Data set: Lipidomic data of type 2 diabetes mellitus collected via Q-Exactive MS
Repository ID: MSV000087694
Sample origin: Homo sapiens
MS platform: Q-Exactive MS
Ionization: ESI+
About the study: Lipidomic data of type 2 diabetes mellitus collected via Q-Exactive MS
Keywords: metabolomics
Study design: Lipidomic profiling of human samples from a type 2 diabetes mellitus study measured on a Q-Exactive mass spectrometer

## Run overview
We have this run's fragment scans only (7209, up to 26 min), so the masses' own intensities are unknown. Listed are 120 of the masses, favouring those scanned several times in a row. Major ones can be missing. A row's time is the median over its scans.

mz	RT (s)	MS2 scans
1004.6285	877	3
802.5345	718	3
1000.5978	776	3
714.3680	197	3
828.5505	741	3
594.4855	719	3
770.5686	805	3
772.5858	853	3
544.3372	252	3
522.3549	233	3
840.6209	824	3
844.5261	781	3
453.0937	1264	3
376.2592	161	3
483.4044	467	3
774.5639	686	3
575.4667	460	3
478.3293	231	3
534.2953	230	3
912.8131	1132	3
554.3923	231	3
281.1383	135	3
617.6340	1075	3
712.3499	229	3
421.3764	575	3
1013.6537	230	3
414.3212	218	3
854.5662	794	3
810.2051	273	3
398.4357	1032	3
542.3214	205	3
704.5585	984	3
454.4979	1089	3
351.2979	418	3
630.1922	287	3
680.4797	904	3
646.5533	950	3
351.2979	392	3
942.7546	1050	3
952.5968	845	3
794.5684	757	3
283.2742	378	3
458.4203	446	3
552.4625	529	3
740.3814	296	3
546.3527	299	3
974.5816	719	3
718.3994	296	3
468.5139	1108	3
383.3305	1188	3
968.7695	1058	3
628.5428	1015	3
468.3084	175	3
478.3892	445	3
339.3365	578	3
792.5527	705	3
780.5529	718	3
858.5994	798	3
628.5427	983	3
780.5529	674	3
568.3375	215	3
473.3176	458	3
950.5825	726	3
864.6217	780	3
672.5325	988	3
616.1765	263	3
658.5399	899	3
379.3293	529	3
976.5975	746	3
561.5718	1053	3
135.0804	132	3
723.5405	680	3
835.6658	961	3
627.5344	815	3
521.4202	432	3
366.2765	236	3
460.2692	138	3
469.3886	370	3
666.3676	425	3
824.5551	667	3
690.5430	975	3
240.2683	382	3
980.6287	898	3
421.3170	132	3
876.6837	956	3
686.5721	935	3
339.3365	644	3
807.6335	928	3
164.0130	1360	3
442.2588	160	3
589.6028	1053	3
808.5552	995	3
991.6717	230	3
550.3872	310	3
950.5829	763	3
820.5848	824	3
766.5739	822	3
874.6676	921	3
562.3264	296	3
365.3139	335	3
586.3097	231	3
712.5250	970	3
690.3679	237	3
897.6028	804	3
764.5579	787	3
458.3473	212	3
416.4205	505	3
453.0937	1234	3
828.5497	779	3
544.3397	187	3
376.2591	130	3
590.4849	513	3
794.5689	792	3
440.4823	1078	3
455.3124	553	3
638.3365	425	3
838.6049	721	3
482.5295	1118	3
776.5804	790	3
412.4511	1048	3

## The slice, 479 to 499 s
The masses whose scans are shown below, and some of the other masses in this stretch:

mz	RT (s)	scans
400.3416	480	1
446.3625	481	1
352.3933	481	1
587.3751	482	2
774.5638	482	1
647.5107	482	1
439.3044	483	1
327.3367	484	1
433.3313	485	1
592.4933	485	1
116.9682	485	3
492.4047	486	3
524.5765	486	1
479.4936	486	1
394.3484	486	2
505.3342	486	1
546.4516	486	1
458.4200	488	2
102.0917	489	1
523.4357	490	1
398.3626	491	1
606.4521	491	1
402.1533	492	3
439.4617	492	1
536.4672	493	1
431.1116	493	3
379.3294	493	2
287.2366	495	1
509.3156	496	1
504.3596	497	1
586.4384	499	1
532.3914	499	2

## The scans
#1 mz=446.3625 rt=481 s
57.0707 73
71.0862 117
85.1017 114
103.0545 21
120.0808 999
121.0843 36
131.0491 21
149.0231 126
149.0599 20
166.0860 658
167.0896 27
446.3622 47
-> C28H47NO3, [M+H]+, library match (level 2). SMILES CCCCCCCCCCCCCCCCCCC(=O)NC(Cc1ccccc1)C(=O)O The spectrum does not place double bonds or branches.
Assigned peaks: m/z 103.0545 C8H7+; m/z 120.0808 C8H10N+; m/z 131.0491 C9H7O+; m/z 149.0599 C9H9O2+; m/z 166.0860 C9H12NO2+; m/z 446.3622 precursor

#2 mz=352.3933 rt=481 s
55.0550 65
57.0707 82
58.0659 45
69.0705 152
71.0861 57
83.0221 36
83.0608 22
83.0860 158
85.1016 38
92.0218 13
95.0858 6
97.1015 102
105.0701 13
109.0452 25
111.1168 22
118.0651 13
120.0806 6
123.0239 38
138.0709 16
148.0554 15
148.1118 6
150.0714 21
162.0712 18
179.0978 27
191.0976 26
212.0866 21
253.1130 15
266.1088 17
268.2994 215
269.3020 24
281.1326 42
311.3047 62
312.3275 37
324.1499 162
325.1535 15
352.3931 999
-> Likely formula C24H49N ([M+H]+, ion C24H50N+).

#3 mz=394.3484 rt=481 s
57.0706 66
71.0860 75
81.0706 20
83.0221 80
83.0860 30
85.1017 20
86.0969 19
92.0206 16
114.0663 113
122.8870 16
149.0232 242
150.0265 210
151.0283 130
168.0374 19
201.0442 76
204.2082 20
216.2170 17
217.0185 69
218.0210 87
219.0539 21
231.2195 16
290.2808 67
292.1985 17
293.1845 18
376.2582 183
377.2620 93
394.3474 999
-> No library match. No confident formula. Fragments with one fitting formula: 114.0663 C4H8N3O+, 86.0969 C5H12N+, 85.1017 C6H13+, 83.0860 C6H11+, 71.0860 C5H11+.

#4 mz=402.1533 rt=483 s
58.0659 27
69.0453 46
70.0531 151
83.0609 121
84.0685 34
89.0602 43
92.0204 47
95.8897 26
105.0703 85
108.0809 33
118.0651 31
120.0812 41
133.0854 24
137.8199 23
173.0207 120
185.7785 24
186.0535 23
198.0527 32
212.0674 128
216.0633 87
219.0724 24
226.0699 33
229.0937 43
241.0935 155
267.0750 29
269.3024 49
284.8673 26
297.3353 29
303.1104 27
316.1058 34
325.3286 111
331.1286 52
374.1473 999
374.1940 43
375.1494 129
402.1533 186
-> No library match. No confident formula. Fragments with one fitting formula: 105.0703 C8H9+, 83.0609 C4H7N2+.

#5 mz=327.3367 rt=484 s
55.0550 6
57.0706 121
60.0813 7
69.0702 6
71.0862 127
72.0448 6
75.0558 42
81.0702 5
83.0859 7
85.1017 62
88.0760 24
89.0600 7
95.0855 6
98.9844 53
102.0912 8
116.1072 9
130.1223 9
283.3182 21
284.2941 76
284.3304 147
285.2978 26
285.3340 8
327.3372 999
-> Likely formula C20H42N2O ([M+H]+, ion C20H43N2O+). Likely class: Organic carbonic acids and derivatives.
Ranked candidates for C20H42N2O [M+H]+: 1-methyl-1-octadecylurea, CCCCCCCCCCCCCCCCCCN(C)C(N)=O, p=0.08; nonadecylurea, CCCCCCCCCCCCCCCCCCCNC(N)=O, p=0.03; other, p=0.89
Assigned peaks: m/z 57.0706 C4H9+; m/z 60.0813 C3H10N+; m/z 69.0702 C5H9+; m/z 71.0862 C5H11+; m/z 72.0448 C3H6NO+; m/z 75.0558 C2H7N2O+; m/z 83.0859 C6H11+; m/z 85.1017 C6H13+; m/z 88.0760 C4H10NO+; m/z 102.0912 C5H12NO+; m/z 116.1072 C6H14NO+; m/z 130.1223 C7H16NO+; m/z 327.3372 precursor

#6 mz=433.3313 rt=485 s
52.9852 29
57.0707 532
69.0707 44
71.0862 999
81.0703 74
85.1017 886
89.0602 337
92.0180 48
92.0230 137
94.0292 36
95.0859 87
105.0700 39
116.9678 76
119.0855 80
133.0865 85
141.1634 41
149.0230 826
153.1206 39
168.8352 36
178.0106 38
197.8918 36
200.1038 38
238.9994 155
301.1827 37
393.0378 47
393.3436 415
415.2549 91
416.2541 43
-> Likely formula C27H44O4 ([M+H]+, ion C27H45O4+). Likely class: Benzene and substituted derivatives.
Ranked candidates for C27H44O4 [M+H]+: CC(C)CCCCCCCOC(=O)c1ccccc1C(=O)OCCCCCCC(C)C, p=0.14; 2-O-decyl 1-O-nonyl benzene-1,2-dicarboxylate, CCCCCCCCCCOC(=O)c1ccccc1C(=O)OCCCCCCCCC, p=0.09; other, p=0.77
Assigned peaks: m/z 57.0707 C4H9+; m/z 69.0707 C5H9+; m/z 71.0862 C5H11+; m/z 81.0703 C6H9+; m/z 85.1017 C6H13+; m/z 95.0859 C7H11+; m/z 119.0855 C9H11+; m/z 141.1634 C10H21+; m/z 149.0230 C8H5O3+

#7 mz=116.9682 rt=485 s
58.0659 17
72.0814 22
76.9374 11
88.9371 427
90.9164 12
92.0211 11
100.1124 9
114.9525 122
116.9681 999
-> Reads as inorganic or metal-containing ion.

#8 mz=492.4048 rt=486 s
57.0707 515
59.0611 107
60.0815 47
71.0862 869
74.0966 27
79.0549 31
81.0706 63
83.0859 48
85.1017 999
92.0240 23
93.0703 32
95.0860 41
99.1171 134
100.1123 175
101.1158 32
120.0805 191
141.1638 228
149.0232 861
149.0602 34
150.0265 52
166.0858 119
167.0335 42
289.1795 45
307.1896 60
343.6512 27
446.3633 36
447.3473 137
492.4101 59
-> Tentatively Diundecyl phthalate, CCCCCCCCCCCOC(=O)c1ccccc1C(=O)OCCCCCCCCCCC or a related isomer (C30H50O4, [M+NH4]+). Likely class: Benzene and substituted derivatives.
Ranked candidates for C30H50O4 [M+NH4]+: Diundecyl phthalate, CCCCCCCCCCCOC(=O)c1ccccc1C(=O)OCCCCCCCCCCC, p=0.09; 1-O-decyl 2-O-dodecyl benzene-1,2-dicarboxylate, CCCCCCCCCCCCOC(=O)c1ccccc1C(=O)OCCCCCCCCCC, p=0.04; bis(9-methyldecyl) benzene-1,2-dicarboxylate, CC(C)CCCCCCCCOC(=O)c1ccccc1C(=O)OCCCCCCCCC(C)C, p=0.03; other, p=0.84
Assigned peaks: m/z 57.0707 C4H9+; m/z 71.0862 C5H11+; m/z 81.0706 C6H9+; m/z 83.0859 C6H11+; m/z 85.1017 C6H13+; m/z 95.0860 C7H11+; m/z 99.1171 C7H15+; m/z 141.1638 C10H21+; m/z 149.0232 C8H5O3+; m/z 166.0858 C9H12NO2+; m/z 167.0335 C8H7O4+; m/z 447.3473 C28H47O4+; m/z 492.4101 precursor

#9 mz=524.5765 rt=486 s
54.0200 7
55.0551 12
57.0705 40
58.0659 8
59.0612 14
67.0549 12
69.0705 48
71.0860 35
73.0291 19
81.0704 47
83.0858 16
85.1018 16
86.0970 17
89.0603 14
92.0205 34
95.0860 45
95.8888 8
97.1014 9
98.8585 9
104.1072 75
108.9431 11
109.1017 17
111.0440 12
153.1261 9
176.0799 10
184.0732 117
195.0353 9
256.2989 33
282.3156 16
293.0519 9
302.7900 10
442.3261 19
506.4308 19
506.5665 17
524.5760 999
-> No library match. No confident formula. Fragments with one fitting formula: 111.0440 C6H7O2+, 109.1017 C8H13+, 104.1072 C5H14NO+, 97.1014 C7H13+, 95.0860 C7H11+, 89.0603 C4H9O2+, 86.0970 C5H12N+, 85.1018 C6H13+, 83.0858 C6H11+, 81.0704 C6H9+, 73.0291 C3H5O2+, 71.0860 C5H11+, 69.0705 C5H9+.

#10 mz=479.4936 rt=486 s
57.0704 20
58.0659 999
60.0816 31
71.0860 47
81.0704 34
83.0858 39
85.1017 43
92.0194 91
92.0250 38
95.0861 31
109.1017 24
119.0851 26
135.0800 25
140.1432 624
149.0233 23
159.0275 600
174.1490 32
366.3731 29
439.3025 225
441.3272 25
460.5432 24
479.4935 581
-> Ion formula probably C31H63N2O+. The call may need more than this one scan.
Ranked candidates for C31H62N2O [M+H]+: CCCCCCCCCCCCCCCCCCCCCC(=O)NC1CC(C)(C)NC(C)(C)C1 (in silico), p=0.12; other, p=0.88
Assigned peaks: m/z 58.0659 C3H8N+; m/z 71.0860 C5H11+; m/z 85.1017 C6H13+; m/z 140.1432 C9H18N+; m/z 479.4935 precursor

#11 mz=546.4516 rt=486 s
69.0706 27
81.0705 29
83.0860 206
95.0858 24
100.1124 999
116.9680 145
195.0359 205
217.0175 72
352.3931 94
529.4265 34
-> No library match. Formula candidates: C34H60NO4+ 0.67. Fragments with one fitting formula: 100.1124 C6H14N+, 83.0860 C6H11+.

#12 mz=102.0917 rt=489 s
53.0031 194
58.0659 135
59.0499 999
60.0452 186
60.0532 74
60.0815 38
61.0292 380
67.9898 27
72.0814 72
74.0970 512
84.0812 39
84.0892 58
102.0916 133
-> Ion formula probably C5H12NO+.
Assigned peaks: m/z 58.0659 C3H8N+; m/z 59.0499 C3H7O+; m/z 60.0452 C2H6NO+; m/z 72.0814 C4H10N+; m/z 74.0970 C4H12N+; m/z 102.0916 precursor

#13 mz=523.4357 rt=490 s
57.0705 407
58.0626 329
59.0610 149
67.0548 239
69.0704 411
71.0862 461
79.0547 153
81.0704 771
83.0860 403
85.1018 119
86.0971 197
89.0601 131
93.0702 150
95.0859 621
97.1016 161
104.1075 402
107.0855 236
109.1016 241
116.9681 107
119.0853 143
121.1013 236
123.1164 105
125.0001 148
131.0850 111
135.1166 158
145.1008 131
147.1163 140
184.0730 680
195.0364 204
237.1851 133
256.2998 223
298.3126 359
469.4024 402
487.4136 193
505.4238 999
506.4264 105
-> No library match. No confident formula. Fragments with one fitting formula: 121.1013 C9H13+, 109.1016 C8H13+, 107.0855 C8H11+, 104.1075 C5H14NO+, 97.1016 C7H13+, 95.0859 C7H11+, 93.0702 C7H9+, 89.0601 C4H9O2+, 86.0971 C5H12N+, 85.1018 C6H13+, 83.0860 C6H11+, 81.0704 C6H9+, 79.0547 C6H7+, 69.0704 C5H9+, 67.0548 C5H7+, 59.0610 C2H7N2+.

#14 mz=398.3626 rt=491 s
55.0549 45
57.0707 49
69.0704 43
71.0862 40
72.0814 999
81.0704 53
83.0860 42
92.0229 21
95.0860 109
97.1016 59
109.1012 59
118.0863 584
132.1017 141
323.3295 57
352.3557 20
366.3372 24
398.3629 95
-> Tentatively 2-(octadecanoylamino)hexanoic acid, CCCCCCCCCCCCCCCCCC(=O)NC(CCCC)C(=O)O or a related isomer (C24H47NO3, [M+H]+). Likely class: Carboxylic acids and derivatives.
Assigned peaks: m/z 55.0549 C4H7+; m/z 57.0707 C4H9+; m/z 69.0704 C5H9+; m/z 71.0862 C5H11+; m/z 72.0814 C4H10N+; m/z 81.0704 C6H9+; m/z 83.0860 C6H11+; m/z 95.0860 C7H11+; m/z 97.1016 C7H13+; m/z 109.1012 C8H13+; m/z 118.0863 C5H12NO2+; m/z 132.1017 C6H14NO2+; m/z 398.3629 precursor

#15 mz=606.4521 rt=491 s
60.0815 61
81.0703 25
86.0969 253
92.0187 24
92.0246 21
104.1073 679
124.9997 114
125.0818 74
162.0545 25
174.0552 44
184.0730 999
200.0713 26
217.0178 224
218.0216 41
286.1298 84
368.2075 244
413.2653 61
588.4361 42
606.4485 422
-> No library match. No confident formula. Fragments with one fitting formula: 104.1073 C5H14NO+, 86.0969 C5H12N+.

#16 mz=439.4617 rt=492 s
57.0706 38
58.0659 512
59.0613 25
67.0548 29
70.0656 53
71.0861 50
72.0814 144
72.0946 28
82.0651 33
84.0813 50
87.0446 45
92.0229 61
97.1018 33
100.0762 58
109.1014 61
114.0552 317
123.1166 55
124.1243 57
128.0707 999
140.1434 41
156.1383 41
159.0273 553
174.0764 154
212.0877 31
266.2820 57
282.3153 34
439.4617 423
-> Ion formula probably C28H59N2O+. This ion alone may not settle the call. Much of the strong signal is not assigned to this ion.

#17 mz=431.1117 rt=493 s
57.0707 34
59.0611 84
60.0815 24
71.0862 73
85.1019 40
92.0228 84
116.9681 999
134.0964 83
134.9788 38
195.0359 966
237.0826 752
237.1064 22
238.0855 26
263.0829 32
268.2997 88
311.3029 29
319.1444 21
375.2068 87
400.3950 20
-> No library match. No confident formula. Fragments with one fitting formula: 134.0964 C9H12N+, 71.0862 C5H11+.

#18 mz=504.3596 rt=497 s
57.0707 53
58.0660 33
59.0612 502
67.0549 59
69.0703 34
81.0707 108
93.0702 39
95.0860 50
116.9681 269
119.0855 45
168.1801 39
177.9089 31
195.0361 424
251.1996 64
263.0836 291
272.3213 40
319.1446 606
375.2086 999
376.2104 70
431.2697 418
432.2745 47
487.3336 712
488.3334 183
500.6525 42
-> Composition C30H51NO3P+; not identified further. This ion alone may not settle the call.
Assigned peaks: m/z 57.0707 C4H9+; m/z 67.0549 C5H7+; m/z 81.0707 C6H9+; m/z 95.0860 C7H11+; m/z 119.0855 C9H11+; m/z 263.0836 C14H16O3P+; m/z 375.2086 C22H32O3P+; m/z 487.3336 C30H48O3P+

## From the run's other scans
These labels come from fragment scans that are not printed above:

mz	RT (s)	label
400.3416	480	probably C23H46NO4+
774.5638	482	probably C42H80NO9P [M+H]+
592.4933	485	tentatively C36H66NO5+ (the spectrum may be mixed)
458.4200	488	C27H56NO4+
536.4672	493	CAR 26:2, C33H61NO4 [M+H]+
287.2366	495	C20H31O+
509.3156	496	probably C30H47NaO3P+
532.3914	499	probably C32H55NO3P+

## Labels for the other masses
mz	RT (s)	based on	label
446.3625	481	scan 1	putatively CCCCCCCCCCCCCCCCCCC(=O)NC(Cc1ccccc1)C(=O)O or an isomer, C28H47NO3 [M+H]+
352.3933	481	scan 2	probably C24H49N [M+H]+
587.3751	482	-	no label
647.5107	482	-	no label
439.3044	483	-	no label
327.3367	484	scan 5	probably C20H42N2O [M+H]+
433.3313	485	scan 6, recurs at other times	probably C27H44O4 [M+H]+ (perhaps background, or a peak's tail)
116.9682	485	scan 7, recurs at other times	probably an inorganic or metal-containing ion (perhaps background, or a peak's tail)
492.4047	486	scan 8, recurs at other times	tentatively Diundecyl phthalate or an isomer, C30H50O4 [M+NH4]+, usually a lab contaminant (perhaps background, or a peak's tail)
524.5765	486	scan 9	no label
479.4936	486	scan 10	tentatively C31H63N2O+
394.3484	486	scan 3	no label
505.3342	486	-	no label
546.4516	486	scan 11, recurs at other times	no label (perhaps background, or a peak's tail)
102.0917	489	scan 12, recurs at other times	tentatively C5H12NO+ (perhaps background, or a peak's tail)
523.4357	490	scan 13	no label
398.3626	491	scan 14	tentatively 2-(octadecanoylamino)hexanoic acid or an isomer, C24H47NO3 [M+H]+
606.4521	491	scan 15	no label
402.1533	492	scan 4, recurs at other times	no label (perhaps background, or a peak's tail)
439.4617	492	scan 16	tentatively C28H59N2O+ (the spectrum may be mixed)
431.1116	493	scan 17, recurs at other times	no label (perhaps background, or a peak's tail)
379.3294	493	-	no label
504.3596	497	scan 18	probably C30H51NO3P+
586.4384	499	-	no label